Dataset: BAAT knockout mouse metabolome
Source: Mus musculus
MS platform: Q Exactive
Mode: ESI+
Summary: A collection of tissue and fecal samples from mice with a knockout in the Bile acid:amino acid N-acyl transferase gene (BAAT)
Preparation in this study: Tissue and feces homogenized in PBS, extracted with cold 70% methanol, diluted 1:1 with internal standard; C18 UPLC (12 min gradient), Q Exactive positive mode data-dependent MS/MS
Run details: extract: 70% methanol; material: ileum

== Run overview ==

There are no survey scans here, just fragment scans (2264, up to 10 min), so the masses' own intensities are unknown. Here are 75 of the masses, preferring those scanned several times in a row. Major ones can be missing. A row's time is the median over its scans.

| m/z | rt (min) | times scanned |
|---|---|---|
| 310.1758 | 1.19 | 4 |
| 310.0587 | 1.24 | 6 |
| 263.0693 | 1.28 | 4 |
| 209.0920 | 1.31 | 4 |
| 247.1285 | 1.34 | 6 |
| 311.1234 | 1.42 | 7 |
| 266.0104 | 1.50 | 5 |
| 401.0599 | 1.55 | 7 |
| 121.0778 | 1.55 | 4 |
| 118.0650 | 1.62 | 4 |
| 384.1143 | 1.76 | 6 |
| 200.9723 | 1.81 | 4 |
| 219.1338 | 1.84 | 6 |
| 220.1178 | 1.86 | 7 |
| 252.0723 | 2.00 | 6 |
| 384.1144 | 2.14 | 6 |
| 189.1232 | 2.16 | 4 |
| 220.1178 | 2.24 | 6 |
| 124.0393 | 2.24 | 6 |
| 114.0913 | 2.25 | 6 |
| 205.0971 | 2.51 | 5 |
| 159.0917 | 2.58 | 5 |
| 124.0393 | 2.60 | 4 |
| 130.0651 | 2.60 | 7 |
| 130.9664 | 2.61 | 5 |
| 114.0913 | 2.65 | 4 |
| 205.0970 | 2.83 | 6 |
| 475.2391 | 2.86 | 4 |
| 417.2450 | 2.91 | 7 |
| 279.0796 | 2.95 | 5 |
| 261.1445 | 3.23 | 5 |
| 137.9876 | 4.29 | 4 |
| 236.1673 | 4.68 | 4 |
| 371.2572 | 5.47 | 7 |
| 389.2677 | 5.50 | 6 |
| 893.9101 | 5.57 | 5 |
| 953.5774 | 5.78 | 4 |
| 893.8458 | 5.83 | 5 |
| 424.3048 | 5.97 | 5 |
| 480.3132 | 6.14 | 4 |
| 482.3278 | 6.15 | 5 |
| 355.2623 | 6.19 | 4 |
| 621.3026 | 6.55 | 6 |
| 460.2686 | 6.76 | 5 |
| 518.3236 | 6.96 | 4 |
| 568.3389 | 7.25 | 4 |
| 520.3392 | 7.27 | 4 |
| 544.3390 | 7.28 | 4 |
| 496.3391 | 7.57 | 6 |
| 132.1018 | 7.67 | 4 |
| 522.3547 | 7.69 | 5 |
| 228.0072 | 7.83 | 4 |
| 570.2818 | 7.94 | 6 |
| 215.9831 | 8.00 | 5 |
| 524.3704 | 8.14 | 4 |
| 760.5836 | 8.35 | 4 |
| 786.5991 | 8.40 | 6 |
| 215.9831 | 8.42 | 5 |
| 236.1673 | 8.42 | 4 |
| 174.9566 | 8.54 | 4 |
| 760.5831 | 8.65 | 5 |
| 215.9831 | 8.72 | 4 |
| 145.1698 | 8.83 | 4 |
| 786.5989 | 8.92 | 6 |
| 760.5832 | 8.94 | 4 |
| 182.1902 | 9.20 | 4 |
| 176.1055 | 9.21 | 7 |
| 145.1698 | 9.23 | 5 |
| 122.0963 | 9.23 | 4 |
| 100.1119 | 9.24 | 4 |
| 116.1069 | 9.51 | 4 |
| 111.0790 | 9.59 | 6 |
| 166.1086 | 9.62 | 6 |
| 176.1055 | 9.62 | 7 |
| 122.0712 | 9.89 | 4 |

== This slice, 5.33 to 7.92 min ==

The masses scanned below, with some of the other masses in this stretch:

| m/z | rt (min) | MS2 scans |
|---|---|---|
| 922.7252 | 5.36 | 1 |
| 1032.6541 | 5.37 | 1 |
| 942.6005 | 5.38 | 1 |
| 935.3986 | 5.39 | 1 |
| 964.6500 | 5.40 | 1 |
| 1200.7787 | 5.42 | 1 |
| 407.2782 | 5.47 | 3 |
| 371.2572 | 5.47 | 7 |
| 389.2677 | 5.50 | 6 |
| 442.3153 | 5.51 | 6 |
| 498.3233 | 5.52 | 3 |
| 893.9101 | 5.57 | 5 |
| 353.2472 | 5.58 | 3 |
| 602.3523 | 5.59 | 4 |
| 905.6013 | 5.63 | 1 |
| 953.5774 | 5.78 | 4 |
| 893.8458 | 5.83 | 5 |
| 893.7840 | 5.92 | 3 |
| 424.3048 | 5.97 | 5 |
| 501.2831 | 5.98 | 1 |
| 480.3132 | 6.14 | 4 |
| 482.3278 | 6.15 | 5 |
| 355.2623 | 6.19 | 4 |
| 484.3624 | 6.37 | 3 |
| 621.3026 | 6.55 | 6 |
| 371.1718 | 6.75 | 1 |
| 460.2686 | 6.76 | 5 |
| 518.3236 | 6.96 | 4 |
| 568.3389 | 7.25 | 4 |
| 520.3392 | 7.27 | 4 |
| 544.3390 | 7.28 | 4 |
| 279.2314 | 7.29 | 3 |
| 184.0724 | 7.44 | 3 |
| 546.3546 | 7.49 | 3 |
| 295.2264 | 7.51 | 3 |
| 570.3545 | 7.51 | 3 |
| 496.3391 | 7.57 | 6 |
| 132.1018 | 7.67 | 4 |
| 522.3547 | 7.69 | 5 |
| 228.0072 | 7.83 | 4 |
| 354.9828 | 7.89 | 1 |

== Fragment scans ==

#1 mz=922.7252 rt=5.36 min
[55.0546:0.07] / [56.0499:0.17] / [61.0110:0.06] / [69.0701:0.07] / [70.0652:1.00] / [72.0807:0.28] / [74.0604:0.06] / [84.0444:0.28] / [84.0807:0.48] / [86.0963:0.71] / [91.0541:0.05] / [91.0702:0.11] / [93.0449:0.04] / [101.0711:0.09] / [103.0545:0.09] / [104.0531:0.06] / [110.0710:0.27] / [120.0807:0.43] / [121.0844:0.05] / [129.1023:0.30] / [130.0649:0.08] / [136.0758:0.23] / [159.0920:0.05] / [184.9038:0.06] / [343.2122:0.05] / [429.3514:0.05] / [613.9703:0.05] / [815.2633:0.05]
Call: Fragments with one fitting formula: 136.0758 C8H10NO+, 130.0649 C9H8N+, 129.1023 C6H13N2O+, 120.0807 C8H10N+, 110.0710 C5H8N3+, 103.0545 C8H7+, 101.0711 C4H9N2O+, 86.0963 C5H12N+, 84.0807 C5H10N+, 84.0444 C4H6NO+, 74.0604 C3H8NO+, 72.0807 C4H10N+, 70.0652 C4H8N+, 69.0701 C5H9+, 56.0499 C3H6N+, 55.0546 C4H7+. Formula: undetermined. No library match.

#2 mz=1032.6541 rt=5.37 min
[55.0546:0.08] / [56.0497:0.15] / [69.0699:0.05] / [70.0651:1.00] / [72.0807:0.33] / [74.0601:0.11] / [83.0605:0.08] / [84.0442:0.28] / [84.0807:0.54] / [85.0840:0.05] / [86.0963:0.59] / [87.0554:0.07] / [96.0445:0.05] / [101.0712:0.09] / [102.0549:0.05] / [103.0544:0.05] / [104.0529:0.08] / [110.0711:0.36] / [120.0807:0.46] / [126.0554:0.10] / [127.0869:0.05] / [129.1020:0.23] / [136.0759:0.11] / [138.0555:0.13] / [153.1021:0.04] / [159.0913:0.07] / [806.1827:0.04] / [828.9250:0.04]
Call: Fragments with one fitting formula: 159.0913 C10H11N2+, 136.0759 C8H10NO+, 129.1020 C6H13N2O+, 126.0554 C6H8NO2+, 120.0807 C8H10N+, 110.0711 C5H8N3+, 102.0549 C4H8NO2+, 101.0712 C4H9N2O+, 96.0445 C5H6NO+, 87.0554 C3H7N2O+, 86.0963 C5H12N+, 84.0807 C5H10N+, 84.0442 C4H6NO+, 83.0605 C4H7N2+, 74.0601 C3H8NO+, 72.0807 C4H10N+, 70.0651 C4H8N+, 69.0699 C5H9+, 56.0497 C3H6N+, 55.0546 C4H7+. Formula: undetermined. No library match.

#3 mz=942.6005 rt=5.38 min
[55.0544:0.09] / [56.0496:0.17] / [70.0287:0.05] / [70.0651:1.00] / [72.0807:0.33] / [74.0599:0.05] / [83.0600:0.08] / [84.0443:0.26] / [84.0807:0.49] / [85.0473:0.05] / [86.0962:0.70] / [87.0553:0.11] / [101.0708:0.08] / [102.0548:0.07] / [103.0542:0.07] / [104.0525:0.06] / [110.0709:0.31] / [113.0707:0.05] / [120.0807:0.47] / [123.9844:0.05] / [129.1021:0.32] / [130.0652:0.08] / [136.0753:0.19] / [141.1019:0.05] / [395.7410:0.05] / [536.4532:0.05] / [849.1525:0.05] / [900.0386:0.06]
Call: Fragments with one fitting formula: 141.1019 C7H13N2O+, 136.0753 C8H10NO+, 130.0652 C9H8N+, 129.1021 C6H13N2O+, 120.0807 C8H10N+, 110.0709 C5H8N3+, 103.0542 C8H7+, 102.0548 C4H8NO2+, 101.0708 C4H9N2O+, 87.0553 C3H7N2O+, 86.0962 C5H12N+, 84.0807 C5H10N+, 84.0443 C4H6NO+, 83.0600 C4H7N2+, 74.0599 C3H8NO+, 72.0807 C4H10N+, 70.0651 C4H8N+, 70.0287 C3H4NO+, 56.0496 C3H6N+, 55.0544 C4H7+. Formula: undetermined. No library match.

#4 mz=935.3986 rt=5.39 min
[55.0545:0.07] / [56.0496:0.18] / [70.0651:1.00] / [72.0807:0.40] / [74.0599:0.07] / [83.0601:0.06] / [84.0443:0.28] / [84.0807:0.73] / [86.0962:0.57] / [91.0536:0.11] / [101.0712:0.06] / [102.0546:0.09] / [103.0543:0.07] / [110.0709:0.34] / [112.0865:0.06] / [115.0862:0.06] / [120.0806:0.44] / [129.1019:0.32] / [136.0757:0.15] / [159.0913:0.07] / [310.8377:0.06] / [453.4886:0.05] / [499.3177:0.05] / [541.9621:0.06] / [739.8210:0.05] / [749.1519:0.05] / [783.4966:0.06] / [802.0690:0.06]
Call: Fragments with one fitting formula: 159.0913 C10H11N2+, 136.0757 C8H10NO+, 129.1019 C6H13N2O+, 120.0806 C8H10N+, 115.0862 C5H11N2O+, 112.0865 C5H10N3+, 110.0709 C5H8N3+, 103.0543 C8H7+, 102.0546 C4H8NO2+, 101.0712 C4H9N2O+, 91.0536 C7H7+, 86.0962 C5H12N+, 84.0807 C5H10N+, 84.0443 C4H6NO+, 83.0601 C4H7N2+, 74.0599 C3H8NO+, 72.0807 C4H10N+, 70.0651 C4H8N+, 56.0496 C3H6N+, 55.0545 C4H7+. Formula: undetermined. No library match.

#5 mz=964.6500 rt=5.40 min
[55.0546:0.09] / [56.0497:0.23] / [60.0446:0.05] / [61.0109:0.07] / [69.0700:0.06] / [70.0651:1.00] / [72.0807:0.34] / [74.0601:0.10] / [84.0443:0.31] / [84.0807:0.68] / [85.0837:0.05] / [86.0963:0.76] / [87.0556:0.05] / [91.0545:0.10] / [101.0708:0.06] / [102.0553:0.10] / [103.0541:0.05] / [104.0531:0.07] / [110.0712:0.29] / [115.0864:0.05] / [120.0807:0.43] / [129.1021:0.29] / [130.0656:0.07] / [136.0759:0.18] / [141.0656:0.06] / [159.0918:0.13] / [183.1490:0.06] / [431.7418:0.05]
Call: Fragments with one fitting formula: 159.0918 C10H11N2+, 141.0656 C6H9N2O2+, 136.0759 C8H10NO+, 129.1021 C6H13N2O+, 120.0807 C8H10N+, 115.0864 C5H11N2O+, 110.0712 C5H8N3+, 103.0541 C8H7+, 102.0553 C4H8NO2+, 101.0708 C4H9N2O+, 91.0545 C7H7+, 87.0556 C3H7N2O+, 86.0963 C5H12N+, 84.0807 C5H10N+, 84.0443 C4H6NO+, 74.0601 C3H8NO+, 72.0807 C4H10N+, 70.0651 C4H8N+, 69.0700 C5H9+, 60.0446 C2H6NO+, 56.0497 C3H6N+, 55.0546 C4H7+. Formula: undetermined. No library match.

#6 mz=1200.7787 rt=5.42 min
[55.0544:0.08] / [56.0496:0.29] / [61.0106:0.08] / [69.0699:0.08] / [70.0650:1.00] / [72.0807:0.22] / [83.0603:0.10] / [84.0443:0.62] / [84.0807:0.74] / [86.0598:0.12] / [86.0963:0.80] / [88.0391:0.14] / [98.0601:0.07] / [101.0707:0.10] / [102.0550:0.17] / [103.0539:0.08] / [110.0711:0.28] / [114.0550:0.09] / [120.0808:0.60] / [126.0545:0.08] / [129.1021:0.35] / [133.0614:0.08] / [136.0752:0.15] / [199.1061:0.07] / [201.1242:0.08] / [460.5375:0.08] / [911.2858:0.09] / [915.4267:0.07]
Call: Fragments with one fitting formula: 136.0752 C8H10NO+, 129.1021 C6H13N2O+, 126.0545 C6H8NO2+, 120.0808 C8H10N+, 114.0550 C5H8NO2+, 110.0711 C5H8N3+, 103.0539 C8H7+, 102.0550 C4H8NO2+, 101.0707 C4H9N2O+, 98.0601 C5H8NO+, 88.0391 C3H6NO2+, 86.0963 C5H12N+, 86.0598 C4H8NO+, 84.0807 C5H10N+, 84.0443 C4H6NO+, 83.0603 C4H7N2+, 72.0807 C4H10N+, 70.0650 C4H8N+, 69.0699 C5H9+, 56.0496 C3H6N+, 55.0544 C4H7+. Formula: undetermined. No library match.

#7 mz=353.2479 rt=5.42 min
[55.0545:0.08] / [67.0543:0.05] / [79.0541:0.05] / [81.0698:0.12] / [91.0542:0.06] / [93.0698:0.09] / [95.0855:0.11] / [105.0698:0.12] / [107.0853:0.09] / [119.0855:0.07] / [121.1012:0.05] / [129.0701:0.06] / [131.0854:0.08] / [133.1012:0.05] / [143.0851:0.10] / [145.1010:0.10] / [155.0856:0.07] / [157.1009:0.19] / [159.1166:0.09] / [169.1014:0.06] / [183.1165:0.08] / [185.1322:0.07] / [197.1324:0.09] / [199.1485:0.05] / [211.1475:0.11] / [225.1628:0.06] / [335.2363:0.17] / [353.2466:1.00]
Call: Composition C24H33O2+; not identified further. Likely class: Steroids and steroid derivatives.
Peaks: 55.0545 = C4H7+ | 67.0543 = C5H7+ | 79.0541 = C6H7+ | 81.0698 = C6H9+ | 91.0542 = C7H7+ | 93.0698 = C7H9+ | 95.0855 = C7H11+ | 105.0698 = C8H9+ | 107.0853 = C8H11+ | 119.0855 = C9H11+ | 121.1012 = C9H13+ | 129.0701 = C10H9+ | 131.0854 = C10H11+ | 133.1012 = C10H13+ | 143.0851 = C11H11+ | 145.1010 = C11H13+ | 155.0856 = C12H11+ | 157.1009 = C12H13+ | 159.1166 = C12H15+ | 169.1014 = C13H13+ | 183.1165 = C14H15+ | 185.1322 = C14H17+ | 197.1324 = C15H17+ | 199.1485 = C15H19+ | 211.1475 = C16H19+ | 225.1628 = C17H21+ | 335.2363 = C24H31O+ (H2O lost) | 353.2466 = C24H33O2+ precursor

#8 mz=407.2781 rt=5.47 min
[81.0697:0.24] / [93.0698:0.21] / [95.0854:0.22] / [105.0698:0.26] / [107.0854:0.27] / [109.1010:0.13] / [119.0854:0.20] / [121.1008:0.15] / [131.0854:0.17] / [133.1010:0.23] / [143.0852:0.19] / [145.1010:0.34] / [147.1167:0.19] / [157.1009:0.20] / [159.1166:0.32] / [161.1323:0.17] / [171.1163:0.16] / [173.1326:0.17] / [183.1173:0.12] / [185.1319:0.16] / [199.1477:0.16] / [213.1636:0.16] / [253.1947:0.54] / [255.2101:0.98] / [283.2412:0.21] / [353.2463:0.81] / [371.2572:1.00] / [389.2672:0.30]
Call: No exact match. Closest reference: Telocinobufagin, CC12CCC(O)CC1(O)CCC1C2CCC2(C)C(c3ccc(=O)oc3)CCC12O ([M+H]+ 403.2479), shifted by +4.0313 (+H4). That gives C24H38O5 ([M+H]+). The link is tentative.
Peaks: 81.0697 = C6H9+ | 93.0698 = C7H9+ | 95.0854 = C7H11+ | 105.0698 = C8H9+ | 107.0854 = C8H11+ | 109.1010 = C8H13+ | 119.0854 = C9H11+ | 121.1008 = C9H13+ | 131.0854 = C10H11+ | 133.1010 = C10H13+ | 143.0852 = C11H11+ | 145.1010 = C11H13+ | 147.1167 = C11H15+ | 157.1009 = C12H13+ | 159.1166 = C12H15+ | 161.1323 = C12H17+ | 171.1163 = C13H15+ | 173.1326 = C13H17+ | 183.1173 = C14H15+ | 185.1319 = C14H17+ | 199.1477 = C15H19+ | 213.1636 = C16H21+ | 353.2463 = C24H33O2+ (3 H2O lost) | 371.2572 = C24H35O3+ (2 H2O lost) | 389.2672 = C24H37O4+ (H2O lost)

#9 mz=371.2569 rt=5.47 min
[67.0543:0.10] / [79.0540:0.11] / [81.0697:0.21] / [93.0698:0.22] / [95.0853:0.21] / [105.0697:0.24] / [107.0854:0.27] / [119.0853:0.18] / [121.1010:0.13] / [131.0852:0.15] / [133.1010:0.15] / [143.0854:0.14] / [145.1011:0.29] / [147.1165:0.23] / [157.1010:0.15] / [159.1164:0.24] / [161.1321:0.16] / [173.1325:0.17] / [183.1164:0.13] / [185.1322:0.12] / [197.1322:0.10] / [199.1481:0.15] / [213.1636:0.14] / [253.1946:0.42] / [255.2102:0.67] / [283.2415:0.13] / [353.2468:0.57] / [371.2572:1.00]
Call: Elutes with scan 8, and the two masses fit one molecule, C24H38O5, as [M+H]+ there and [M+H-2H2O]+ here. So this ion is probably C24H35O3+.
Peaks: 67.0543 = C5H7+ | 79.0540 = C6H7+ | 81.0697 = C6H9+ | 93.0698 = C7H9+ | 95.0853 = C7H11+ | 105.0697 = C8H9+ | 107.0854 = C8H11+ | 119.0853 = C9H11+ | 121.1010 = C9H13+ | 131.0852 = C10H11+ | 133.1010 = C10H13+ | 143.0854 = C11H11+ | 145.1011 = C11H13+ | 147.1165 = C11H15+ | 157.1010 = C12H13+ | 159.1164 = C12H15+ | 161.1321 = C12H17+ | 173.1325 = C13H17+ | 183.1164 = C14H15+ | 185.1322 = C14H17+ | 197.1322 = C15H17+ | 199.1481 = C15H19+ | 213.1636 = C16H21+ | 353.2468 = C24H33O2+ (H2O lost) | 371.2572 = C24H35O3+ precursor

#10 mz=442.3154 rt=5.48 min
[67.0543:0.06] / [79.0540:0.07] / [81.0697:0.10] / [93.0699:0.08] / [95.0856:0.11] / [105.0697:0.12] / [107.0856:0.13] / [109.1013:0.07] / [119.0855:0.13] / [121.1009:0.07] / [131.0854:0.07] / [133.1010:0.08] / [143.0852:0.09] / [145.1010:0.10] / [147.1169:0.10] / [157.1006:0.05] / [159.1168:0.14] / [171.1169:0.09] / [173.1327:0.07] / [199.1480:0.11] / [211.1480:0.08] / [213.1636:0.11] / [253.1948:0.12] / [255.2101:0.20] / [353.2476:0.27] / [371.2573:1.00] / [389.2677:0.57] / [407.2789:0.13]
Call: Likely formula C24H40O6 ([M+NH4]+, ion C24H44NO6+). Likely class: Steroids and steroid derivatives.
Chance of each structure for C24H40O6 [M+NH4]+: 1b,3a,7b-Trihydroxy-5b-cholanoic acid, CC12CCC3C(C(O)CC4CC(O)CC(O)C43C)C1CCC2C(O)CCCC(=O)O 0.05 | CC(CC(O)C(=O)O)C1CC(O)C2C3C(O)CC4CC(O)CCC4(C)C3CCC12C 0.04 | CC(C(O)CC(=O)O)C1CCC2C3C(O)CC4CC(O)CCC4(C)C3CC(O)C12C 0.03 | something else 0.88
Peaks: 67.0543 = C5H7+ | 79.0540 = C6H7+ | 81.0697 = C6H9+ | 93.0699 = C7H9+ | 95.0856 = C7H11+ | 105.0697 = C8H9+ | 107.0856 = C8H11+ | 109.1013 = C8H13+ | 119.0855 = C9H11+ | 121.1009 = C9H13+ | 131.0854 = C10H11+ | 133.1010 = C10H13+ | 143.0852 = C11H11+ | 145.1010 = C11H13+ | 147.1169 = C11H15+ | 157.1006 = C12H13+ | 159.1168 = C12H15+ | 171.1169 = C13H15+ | 173.1327 = C13H17+ | 199.1480 = C15H19+ | 211.1480 = C16H19+ | 213.1636 = C16H21+ | 353.2476 = C24H33O2+ | 371.2573 = C24H35O3+ | 389.2677 = C24H37O4+ (2 H2O + NH3 lost) | 407.2789 = C24H39O5+ (H2O + NH3 lost)

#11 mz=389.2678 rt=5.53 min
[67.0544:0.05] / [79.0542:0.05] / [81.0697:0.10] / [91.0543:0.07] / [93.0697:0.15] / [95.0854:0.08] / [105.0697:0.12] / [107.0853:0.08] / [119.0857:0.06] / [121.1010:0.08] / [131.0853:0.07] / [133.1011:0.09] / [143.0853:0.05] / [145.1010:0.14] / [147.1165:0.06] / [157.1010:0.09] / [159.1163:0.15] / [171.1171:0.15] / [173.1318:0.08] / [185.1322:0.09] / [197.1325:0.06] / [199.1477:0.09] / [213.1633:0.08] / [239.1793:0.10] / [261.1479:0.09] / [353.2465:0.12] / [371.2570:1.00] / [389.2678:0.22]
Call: Appears at about the same time as scan 8, and the two masses fit one molecule, C24H38O5, as [M+H]+ there and [M+H-H2O]+ here. So this ion is probably C24H37O4+.
Peaks: 67.0544 = C5H7+ | 79.0542 = C6H7+ | 81.0697 = C6H9+ | 91.0543 = C7H7+ | 93.0697 = C7H9+ | 95.0854 = C7H11+ | 105.0697 = C8H9+ | 107.0853 = C8H11+ | 119.0857 = C9H11+ | 121.1010 = C9H13+ | 131.0853 = C10H11+ | 133.1011 = C10H13+ | 143.0853 = C11H11+ | 145.1010 = C11H13+ | 147.1165 = C11H15+ | 157.1010 = C12H13+ | 159.1163 = C12H15+ | 171.1171 = C13H15+ | 173.1318 = C13H17+ | 185.1322 = C14H17+ | 197.1325 = C15H17+ | 199.1477 = C15H19+ | 213.1633 = C16H21+ | 353.2465 = C24H33O2+ (2 H2O lost) | 371.2570 = C24H35O3+ (H2O lost) | 389.2678 = C24H37O4+ precursor

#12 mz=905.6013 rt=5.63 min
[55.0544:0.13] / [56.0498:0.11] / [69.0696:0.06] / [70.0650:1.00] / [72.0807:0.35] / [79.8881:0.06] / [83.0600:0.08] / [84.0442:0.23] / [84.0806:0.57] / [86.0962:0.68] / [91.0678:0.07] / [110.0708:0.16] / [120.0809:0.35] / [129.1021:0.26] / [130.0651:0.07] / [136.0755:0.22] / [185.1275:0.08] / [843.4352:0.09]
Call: Fragments with one fitting formula: 136.0755 C8H10NO+, 130.0651 C9H8N+, 129.1021 C6H13N2O+, 120.0809 C8H10N+, 110.0708 C5H8N3+, 86.0962 C5H12N+, 84.0806 C5H10N+, 84.0442 C4H6NO+, 83.0600 C4H7N2+, 72.0807 C4H10N+, 70.0650 C4H8N+, 69.0696 C5H9+, 56.0498 C3H6N+, 55.0544 C4H7+. Formula: undetermined. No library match.

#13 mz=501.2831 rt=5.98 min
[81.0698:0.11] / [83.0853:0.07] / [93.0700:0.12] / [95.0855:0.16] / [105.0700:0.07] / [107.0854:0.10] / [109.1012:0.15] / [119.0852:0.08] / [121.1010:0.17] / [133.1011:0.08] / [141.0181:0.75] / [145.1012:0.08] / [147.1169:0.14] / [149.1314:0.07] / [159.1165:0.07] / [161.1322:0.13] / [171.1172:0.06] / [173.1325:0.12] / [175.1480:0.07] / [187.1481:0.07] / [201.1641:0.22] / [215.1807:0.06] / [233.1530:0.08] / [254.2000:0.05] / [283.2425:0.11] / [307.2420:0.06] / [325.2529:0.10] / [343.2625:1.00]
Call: Candidate ion formulas, none certain: C29H41O7+ 0.72. Assuming C29H41O7+: assigned ions: 343.2625 C23H35O2+, 325.2529 C23H33O+, 307.2420 C23H31+, 283.2425 C21H31+, 233.1530 C15H21O2+, 201.1641 C15H21+, 187.1481 C14H19+, 175.1480 C13H19+, 173.1325 C13H17+, 171.1172 C13H15+, 161.1322 C12H17+, 159.1165 C12H15+, 149.1314 C11H17+, 147.1169 C11H15+, 145.1012 C11H13+, 141.0181 C6H5O4+, 133.1011 C10H13+, 121.1010 C9H13+, 119.0852 C9H11+, 109.1012 C8H13+, 107.0854 C8H11+, 105.0700 C8H9+, 95.0855 C7H11+, 93.0700 C7H9+, 83.0853 C6H11+, 81.0698 C6H9+. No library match.

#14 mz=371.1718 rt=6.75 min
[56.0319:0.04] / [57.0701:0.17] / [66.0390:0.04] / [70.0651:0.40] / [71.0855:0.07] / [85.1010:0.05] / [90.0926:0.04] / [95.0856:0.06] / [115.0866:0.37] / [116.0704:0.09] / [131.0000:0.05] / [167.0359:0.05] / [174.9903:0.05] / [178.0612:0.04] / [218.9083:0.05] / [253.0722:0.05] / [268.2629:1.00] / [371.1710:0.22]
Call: Fragments with one fitting formula: 116.0704 C5H10NO2+, 115.0866 C5H11N2O+, 95.0856 C7H11+, 71.0855 C5H11+, 70.0651 C4H8N+, 57.0701 C4H9+. Formula: undetermined. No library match.

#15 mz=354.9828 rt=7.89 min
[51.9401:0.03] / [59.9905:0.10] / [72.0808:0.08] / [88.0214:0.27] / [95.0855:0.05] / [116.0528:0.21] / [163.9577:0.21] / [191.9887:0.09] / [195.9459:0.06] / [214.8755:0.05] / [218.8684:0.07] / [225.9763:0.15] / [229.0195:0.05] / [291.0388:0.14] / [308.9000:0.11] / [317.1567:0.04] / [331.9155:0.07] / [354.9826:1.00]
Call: Fragments with one fitting formula: 95.0855 C7H11+, 72.0808 C4H10N+. Formula: undetermined. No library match.

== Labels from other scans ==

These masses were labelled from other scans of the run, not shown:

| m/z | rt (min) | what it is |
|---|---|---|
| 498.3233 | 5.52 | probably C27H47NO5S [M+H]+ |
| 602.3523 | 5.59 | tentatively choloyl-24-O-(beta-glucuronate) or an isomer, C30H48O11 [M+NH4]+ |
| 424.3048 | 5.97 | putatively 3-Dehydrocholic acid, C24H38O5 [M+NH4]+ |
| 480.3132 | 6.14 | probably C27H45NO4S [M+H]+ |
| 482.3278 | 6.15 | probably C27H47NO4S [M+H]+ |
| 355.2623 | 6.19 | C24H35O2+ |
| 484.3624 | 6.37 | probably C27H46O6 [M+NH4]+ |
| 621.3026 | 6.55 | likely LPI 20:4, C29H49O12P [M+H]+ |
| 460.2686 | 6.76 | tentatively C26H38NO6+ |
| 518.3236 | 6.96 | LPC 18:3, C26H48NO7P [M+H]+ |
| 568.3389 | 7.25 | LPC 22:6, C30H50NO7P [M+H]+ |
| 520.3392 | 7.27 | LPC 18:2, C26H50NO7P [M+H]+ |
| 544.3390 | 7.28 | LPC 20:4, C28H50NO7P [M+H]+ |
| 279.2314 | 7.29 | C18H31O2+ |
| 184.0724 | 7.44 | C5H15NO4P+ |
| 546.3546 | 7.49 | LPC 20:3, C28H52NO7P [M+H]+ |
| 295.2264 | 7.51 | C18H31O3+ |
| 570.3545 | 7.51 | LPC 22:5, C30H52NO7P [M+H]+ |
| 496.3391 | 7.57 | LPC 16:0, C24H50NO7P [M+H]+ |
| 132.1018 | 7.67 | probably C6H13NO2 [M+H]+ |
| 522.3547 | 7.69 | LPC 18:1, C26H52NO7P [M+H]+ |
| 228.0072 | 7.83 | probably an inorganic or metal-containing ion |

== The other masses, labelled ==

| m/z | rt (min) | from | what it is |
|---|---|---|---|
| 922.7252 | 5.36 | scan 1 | no label |
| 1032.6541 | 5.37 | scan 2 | no label |
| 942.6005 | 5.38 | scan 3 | no label |
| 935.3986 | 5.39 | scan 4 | no label |
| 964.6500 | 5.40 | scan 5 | no label |
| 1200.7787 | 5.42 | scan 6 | no label |
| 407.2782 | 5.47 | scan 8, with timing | probably [M+H-H2O]+ of the molecule that gives 442.3153 (C24H40O6) |
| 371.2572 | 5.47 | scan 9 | C24H35O3+ |
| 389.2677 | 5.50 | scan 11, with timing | probably [M+H-2H2O]+ of the molecule that gives 442.3153 (C24H40O6) |
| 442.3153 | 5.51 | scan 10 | probably C24H40O6 [M+NH4]+ |
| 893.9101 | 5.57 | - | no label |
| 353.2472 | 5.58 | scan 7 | C24H33O2+ |
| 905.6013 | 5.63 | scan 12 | no label |
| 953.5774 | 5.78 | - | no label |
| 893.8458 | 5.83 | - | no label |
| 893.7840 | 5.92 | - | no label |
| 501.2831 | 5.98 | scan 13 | no label |
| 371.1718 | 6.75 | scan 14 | no label |
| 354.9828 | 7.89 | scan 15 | no label |

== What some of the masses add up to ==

- At 5.51 min, 3 masses probably come from one molecule, C24H40O6: 442.3153 [M+NH4]+, 407.2782 [M+H-H2O]+ and 389.2677 [M+H-2H2O]+.